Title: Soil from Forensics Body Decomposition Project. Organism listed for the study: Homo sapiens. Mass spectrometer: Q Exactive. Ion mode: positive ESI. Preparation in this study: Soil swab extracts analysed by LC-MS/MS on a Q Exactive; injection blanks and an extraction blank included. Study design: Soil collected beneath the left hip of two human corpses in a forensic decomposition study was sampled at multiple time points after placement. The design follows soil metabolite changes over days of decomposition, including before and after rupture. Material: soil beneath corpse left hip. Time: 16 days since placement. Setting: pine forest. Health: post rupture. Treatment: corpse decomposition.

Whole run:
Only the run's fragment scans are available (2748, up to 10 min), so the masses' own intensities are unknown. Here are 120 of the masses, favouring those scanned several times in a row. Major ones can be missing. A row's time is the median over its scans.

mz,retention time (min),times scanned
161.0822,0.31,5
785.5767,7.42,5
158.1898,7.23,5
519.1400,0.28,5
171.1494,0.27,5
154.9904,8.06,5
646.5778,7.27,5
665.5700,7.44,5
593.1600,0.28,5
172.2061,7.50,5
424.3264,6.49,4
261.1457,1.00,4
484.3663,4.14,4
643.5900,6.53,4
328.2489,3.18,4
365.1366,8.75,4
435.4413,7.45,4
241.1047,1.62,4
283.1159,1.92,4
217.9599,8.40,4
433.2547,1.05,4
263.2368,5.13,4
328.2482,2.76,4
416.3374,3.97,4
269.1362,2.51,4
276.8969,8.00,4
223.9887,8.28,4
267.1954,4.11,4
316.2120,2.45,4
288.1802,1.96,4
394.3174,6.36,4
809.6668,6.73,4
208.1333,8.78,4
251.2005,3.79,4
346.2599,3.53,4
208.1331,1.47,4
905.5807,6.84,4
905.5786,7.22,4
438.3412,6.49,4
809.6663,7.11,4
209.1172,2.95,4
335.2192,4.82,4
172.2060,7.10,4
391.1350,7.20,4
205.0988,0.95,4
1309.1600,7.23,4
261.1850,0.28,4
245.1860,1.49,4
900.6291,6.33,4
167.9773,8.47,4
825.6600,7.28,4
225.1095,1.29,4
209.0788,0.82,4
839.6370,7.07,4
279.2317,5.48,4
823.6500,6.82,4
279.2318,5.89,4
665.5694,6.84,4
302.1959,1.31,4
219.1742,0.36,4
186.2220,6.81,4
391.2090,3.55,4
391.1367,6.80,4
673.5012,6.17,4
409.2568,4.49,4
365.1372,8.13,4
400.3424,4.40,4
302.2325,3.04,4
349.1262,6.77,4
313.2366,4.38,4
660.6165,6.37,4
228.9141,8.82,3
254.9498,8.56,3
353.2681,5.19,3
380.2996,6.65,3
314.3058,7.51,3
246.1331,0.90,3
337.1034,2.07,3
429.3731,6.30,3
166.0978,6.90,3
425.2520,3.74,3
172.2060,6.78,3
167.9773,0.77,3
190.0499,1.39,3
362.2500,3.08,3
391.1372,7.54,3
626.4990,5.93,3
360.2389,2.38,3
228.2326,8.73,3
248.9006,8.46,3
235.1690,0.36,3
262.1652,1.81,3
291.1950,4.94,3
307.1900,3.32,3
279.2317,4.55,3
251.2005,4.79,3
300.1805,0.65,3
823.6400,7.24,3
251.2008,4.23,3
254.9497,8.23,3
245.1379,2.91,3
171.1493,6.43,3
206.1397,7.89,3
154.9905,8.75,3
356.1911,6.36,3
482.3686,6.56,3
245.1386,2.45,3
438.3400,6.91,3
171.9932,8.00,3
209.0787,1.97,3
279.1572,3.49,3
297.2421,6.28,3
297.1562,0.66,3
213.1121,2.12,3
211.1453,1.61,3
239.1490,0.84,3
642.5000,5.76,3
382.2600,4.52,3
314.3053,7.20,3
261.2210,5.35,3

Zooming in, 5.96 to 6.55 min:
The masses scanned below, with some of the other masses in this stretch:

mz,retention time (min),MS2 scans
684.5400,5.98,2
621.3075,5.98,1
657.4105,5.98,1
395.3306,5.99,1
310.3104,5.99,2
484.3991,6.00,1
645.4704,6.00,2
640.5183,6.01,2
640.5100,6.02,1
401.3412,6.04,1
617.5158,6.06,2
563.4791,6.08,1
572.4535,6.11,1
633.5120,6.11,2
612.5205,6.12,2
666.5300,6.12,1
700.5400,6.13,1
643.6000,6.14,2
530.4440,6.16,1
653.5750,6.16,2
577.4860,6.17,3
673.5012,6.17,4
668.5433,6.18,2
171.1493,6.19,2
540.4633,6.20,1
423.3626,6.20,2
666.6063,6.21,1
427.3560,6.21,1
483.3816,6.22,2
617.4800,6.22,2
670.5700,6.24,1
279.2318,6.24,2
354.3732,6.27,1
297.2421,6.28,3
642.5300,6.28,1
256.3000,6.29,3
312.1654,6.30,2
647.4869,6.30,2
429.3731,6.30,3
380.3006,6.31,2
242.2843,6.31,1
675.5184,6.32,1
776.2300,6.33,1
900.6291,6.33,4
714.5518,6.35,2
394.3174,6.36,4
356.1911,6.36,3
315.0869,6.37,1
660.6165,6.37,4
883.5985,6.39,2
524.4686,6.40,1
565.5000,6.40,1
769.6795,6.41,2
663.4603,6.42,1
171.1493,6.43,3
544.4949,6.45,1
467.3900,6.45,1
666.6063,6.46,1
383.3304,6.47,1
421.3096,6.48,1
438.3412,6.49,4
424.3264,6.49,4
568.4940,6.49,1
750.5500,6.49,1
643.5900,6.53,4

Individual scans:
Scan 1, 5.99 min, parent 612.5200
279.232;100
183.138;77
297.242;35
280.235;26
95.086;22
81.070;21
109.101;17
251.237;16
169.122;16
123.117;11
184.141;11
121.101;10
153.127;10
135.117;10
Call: C36H70NO6+; most likely C36H66O6 as [M+NH4]+. No structure assigned. A better scan would help confirm this. Confidence 0.80.
Assigned peaks:
297.242 C18H33O3+
279.232 C18H31O2+
251.237 C17H31O+
183.138 C11H19O2+
169.122 C10H17O2+
153.127 C10H17O+
123.117 C9H15+
109.101 C8H13+
95.086 C7H11+
81.070 C6H9+

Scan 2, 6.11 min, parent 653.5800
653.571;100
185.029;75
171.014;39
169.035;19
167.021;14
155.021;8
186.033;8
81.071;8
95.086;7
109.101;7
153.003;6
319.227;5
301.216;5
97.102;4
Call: Fragments with one fitting formula: 109.101 C8H13+, 97.102 C7H13+, 95.086 C7H11+, 81.071 C6H9+.

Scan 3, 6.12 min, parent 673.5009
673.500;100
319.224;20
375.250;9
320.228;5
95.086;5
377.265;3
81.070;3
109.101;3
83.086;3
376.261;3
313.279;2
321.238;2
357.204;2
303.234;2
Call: Ion formula probably C39H70NaO7+.
Assigned peaks:
673.500 C39H70NaO7+ (precursor)
376.261 C23H36O4+•
375.250 C21H36NaO4+
357.204 C20H30NaO4+
319.224 C18H32NaO3+
109.101 C8H13+
95.086 C7H11+
83.086 C6H11+
81.070 C6H9+

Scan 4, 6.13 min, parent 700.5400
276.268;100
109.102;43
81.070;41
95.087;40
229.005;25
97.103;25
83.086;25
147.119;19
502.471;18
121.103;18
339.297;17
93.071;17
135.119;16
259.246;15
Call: Fragments with one fitting formula: 109.102 C8H13+, 83.086 C6H11+, 81.070 C6H9+.

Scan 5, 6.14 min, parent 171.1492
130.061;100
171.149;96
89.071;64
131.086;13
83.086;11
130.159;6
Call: Ion formula probably C9H19N2O+.

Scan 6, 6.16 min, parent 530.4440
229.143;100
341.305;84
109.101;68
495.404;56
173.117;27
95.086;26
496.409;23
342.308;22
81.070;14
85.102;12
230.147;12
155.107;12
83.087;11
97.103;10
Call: Ion formula probably C30H60NO6+.
Assigned peaks:
495.404 C30H55O5+ (loss of H2O + NH3)
341.305 C21H41O3+
229.143 C12H21O4+
173.117 C9H17O3+
155.107 C9H15O2+
109.101 C8H13+
95.086 C7H11+
85.102 C6H13+
81.070 C6H9+

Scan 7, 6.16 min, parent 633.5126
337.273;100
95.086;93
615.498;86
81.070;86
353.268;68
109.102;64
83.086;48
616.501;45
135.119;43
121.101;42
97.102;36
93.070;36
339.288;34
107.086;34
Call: Fragments with one fitting formula: 109.102 C8H13+, 107.086 C8H11+, 97.102 C7H13+, 95.086 C7H11+, 93.070 C7H9+, 83.086 C6H11+, 81.070 C6H9+.

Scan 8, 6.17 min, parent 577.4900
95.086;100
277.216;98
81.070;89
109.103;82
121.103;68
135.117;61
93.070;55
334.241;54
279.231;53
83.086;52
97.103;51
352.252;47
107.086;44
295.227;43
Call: Fragments with one fitting formula: 107.086 C8H11+, 95.086 C7H11+, 93.070 C7H9+, 83.086 C6H11+, 81.070 C6H9+.

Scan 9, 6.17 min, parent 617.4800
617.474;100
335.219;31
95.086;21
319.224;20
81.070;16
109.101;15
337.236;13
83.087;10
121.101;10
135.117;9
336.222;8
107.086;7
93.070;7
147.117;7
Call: Fragments with one fitting formula: 147.117 C11H15+, 109.101 C8H13+, 107.086 C8H11+, 95.086 C7H11+, 93.070 C7H9+, 81.070 C6H9+.

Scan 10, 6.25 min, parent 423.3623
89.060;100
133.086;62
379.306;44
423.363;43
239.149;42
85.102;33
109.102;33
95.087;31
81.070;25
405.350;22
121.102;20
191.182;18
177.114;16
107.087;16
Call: Ion formula probably C30H47O+. Another ion of the same compound would help confirm this. Much of the strong signal is not assigned to this ion.

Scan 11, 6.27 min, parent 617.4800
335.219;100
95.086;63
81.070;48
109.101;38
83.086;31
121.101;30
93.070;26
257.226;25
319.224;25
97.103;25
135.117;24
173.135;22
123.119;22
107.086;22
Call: Fragments with one fitting formula: 109.101 C8H13+, 107.086 C8H11+, 95.086 C7H11+, 93.070 C7H9+, 83.086 C6H11+, 81.070 C6H9+.

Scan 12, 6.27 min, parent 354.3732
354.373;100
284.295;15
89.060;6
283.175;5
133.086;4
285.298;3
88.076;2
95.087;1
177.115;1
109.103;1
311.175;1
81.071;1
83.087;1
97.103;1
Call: Likely amylamine-C18:0, CCCCCCCCCCCCCCCCCC(=O)NCCCCC or a close isomer (C23H47NO, [M+H]+).

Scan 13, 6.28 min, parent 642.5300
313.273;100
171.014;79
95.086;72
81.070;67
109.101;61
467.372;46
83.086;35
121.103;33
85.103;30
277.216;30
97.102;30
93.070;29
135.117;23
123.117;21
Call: C37H72NO7+; most likely C37H68O7 as [M+NH4]+. No structure assigned. Confidence 0.77.
Assigned peaks:
467.372 C28H51O5+
313.273 C19H37O3+
277.216 C18H29O2+
123.117 C9H15+
109.101 C8H13+
97.102 C7H13+
95.086 C7H11+
93.070 C7H9+
83.086 C6H11+
81.070 C6H9+

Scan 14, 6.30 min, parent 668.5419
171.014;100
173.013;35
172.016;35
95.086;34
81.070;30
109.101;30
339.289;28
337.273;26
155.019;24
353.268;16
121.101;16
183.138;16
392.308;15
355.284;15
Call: Fragments with one fitting formula: 109.101 C8H13+, 95.086 C7H11+, 81.070 C6H9+.

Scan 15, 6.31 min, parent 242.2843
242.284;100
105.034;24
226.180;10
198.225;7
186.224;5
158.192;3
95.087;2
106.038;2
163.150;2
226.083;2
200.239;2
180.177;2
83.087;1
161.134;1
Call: Ion formula C16H36N+; adduct and structure open. A better scan would help confirm this.

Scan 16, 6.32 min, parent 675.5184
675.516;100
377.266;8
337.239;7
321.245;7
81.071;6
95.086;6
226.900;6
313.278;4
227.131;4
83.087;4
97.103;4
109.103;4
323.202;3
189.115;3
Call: Fragments with one fitting formula: 95.086 C7H11+, 81.071 C6H9+.

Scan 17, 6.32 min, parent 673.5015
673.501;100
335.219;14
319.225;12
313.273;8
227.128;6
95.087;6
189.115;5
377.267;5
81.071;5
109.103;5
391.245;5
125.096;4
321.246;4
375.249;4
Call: Ion formula probably C39H70NaO7+.
Assigned peaks:
673.501 C39H70NaO7+ (precursor)
391.245 C21H36NaO5+
377.267 C21H38NaO4+
335.219 C18H32NaO4+
319.225 C18H32NaO3+
313.273 C19H37O3+
227.128 C12H19O4+
125.096 C8H13O+

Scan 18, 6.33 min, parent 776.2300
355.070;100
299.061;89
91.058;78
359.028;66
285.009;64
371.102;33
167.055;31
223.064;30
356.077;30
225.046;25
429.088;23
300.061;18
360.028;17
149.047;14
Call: Reads as siloxane background ion. Confidence 0.95.

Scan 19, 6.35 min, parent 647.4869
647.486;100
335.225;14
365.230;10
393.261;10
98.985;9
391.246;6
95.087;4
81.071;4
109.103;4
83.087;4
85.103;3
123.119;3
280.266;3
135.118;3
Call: Appears at about the same time as scan 13, and the two masses fit one molecule, C37H68O7, as [M+NH4]+ there and [M+Na]+ here. The ion is then C37H68NaO7+.

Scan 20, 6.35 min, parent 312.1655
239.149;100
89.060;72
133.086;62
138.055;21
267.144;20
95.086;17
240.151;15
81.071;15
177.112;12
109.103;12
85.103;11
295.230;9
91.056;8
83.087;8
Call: Ion formula probably C12H26NO8+. The call may need more than this one scan. Confidence 0.61.
Assigned peaks:
267.144 C11H23O7+ (loss of CH3NO)
239.149 C10H23O6+ (loss of C2H3NO2)
177.112 C8H17O4+
95.086 C7H11+
89.060 C4H9O2+

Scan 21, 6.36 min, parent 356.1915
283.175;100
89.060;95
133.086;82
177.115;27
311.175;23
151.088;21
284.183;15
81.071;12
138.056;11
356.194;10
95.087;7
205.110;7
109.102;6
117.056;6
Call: Ion formula probably C14H30NO9+. The call may need more than this one scan. Confidence 0.59.
Assigned peaks:
356.194 C14H30NO9+ (precursor)
283.175 C12H27O7+ (loss of C2H3NO2)
177.115 C11H15NO+•
117.056 C5H9O3+
89.060 C4H9O2+

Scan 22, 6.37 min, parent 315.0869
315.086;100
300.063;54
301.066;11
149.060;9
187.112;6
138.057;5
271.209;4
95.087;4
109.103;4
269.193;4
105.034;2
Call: C17H15O6+; most likely C17H14O6 as [M+H]+. No structure assigned. A better scan would help confirm this. Confidence 0.87.
Chance of each structure for C17H14O6 [M+H]+:
Ermanin, COc1ccc(-c2oc3cc(O)cc(O)c3c(=O)c2OC)cc1 (0.06)
Jaranol, COc1cc(O)c2c(=O)c(OC)c(-c3ccc(O)cc3)oc2c1 (0.04)
something else (0.90)
Assigned peaks:
315.086 C17H15O6+ (precursor)
300.063 C16H12O6+•
149.060 C9H9O2+
105.034 C7H5O+

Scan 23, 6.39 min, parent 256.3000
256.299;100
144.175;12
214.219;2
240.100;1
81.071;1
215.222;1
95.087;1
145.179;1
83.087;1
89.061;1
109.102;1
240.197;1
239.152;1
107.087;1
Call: Ion formula C17H38N+; adduct and structure open. Confidence 0.95. Class: Organonitrogen compounds. A better scan would help confirm this.
Assigned peaks:
256.299 C17H38N+ (precursor)
144.175 C9H22N+

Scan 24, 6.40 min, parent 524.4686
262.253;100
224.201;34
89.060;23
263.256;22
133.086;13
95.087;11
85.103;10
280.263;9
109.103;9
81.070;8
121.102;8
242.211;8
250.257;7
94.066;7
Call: A weak lead: Cer 32:2;O3, C32H61NO4, [M+H]+. Confidence 0.56.
Assigned peaks:
280.263 C18H34NO+
262.253 C18H32N+
242.211 C14H28NO2+
224.201 C14H26NO+
81.070 C6H9+

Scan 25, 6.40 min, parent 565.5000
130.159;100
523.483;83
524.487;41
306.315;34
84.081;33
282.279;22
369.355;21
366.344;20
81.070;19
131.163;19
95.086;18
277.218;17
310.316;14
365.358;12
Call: Fragments with one fitting formula: 130.159 C8H20N+, 95.086 C7H11+, 84.081 C5H10N+, 81.070 C6H9+.

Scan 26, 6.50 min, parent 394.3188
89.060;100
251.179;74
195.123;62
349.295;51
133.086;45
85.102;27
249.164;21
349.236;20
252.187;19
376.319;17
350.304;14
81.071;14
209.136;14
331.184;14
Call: Ion formula probably C28H41O+. What was isolated is the M+1 isotope of that ion.

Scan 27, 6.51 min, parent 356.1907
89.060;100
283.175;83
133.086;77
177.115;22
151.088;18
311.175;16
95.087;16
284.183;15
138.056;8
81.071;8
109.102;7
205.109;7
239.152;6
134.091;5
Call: Formula candidates: C14H30NO9+ 0.37. Fragments with one fitting formula: 89.060 C4H9O2+.

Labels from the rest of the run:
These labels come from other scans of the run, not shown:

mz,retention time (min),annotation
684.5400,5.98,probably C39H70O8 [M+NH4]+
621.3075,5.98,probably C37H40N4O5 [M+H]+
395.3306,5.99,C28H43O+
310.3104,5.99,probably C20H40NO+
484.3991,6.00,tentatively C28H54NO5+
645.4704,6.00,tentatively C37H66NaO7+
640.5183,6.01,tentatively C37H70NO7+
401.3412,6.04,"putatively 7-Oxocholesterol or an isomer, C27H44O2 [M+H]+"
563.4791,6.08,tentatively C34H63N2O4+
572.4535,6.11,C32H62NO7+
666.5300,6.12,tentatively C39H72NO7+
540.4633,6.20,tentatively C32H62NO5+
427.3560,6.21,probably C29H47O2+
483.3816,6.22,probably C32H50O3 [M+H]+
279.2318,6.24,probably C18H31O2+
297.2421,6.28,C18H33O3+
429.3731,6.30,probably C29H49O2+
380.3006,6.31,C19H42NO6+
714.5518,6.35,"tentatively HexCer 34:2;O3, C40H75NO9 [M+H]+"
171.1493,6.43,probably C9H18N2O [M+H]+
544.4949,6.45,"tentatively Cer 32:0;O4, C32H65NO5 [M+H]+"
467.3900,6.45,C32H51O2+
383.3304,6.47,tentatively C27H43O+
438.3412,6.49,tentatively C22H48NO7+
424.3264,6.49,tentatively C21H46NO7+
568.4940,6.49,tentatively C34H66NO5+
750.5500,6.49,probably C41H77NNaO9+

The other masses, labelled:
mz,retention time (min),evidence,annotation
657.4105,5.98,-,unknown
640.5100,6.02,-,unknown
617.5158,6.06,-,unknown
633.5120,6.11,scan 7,unknown
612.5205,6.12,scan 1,probably C36H66O6 [M+NH4]+
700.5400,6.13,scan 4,unknown
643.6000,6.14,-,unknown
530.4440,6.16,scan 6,tentatively C30H60NO6+
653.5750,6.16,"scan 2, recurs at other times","unknown (perhaps background, or a peak's tail)"
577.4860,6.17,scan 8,unknown
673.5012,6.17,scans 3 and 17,tentatively C39H70NaO7+
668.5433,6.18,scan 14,unknown
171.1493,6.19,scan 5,tentatively C9H19N2O+
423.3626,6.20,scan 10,tentatively C30H47O+ (the spectrum may be mixed)
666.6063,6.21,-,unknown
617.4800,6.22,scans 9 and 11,unknown
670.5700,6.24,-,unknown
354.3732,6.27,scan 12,"likely amylamine-C18:0 or an isomer, C23H47NO [M+H]+"
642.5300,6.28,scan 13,probably C37H68O7 [M+NH4]+
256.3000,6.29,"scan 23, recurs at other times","probably C17H38N+ (perhaps background, or a peak's tail)"
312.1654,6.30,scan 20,tentatively C12H26NO8+
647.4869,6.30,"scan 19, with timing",probably [M+Na]+ of the molecule that gives 642.5300 (C37H68O7)
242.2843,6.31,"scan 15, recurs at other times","probably C16H36N+ (perhaps background, or a peak's tail)"
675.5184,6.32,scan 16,unknown
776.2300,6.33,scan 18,probably a siloxane background ion
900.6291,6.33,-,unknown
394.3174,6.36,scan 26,perhaps an isotope peak of C28H41O+
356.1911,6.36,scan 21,tentatively C14H30NO9+
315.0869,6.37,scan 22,probably C17H14O6 [M+H]+
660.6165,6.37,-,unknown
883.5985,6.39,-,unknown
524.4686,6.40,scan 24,"tentatively Cer 32:2;O3, C32H61NO4 [M+H]+"
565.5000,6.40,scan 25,unknown
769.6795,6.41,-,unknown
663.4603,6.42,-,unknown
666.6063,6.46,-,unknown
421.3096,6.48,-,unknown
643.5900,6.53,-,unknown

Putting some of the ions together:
- At 6.28 min, 2 masses probably come from one molecule, C37H68O7: 642.5300 [M+NH4]+ and 647.4869 [M+Na]+.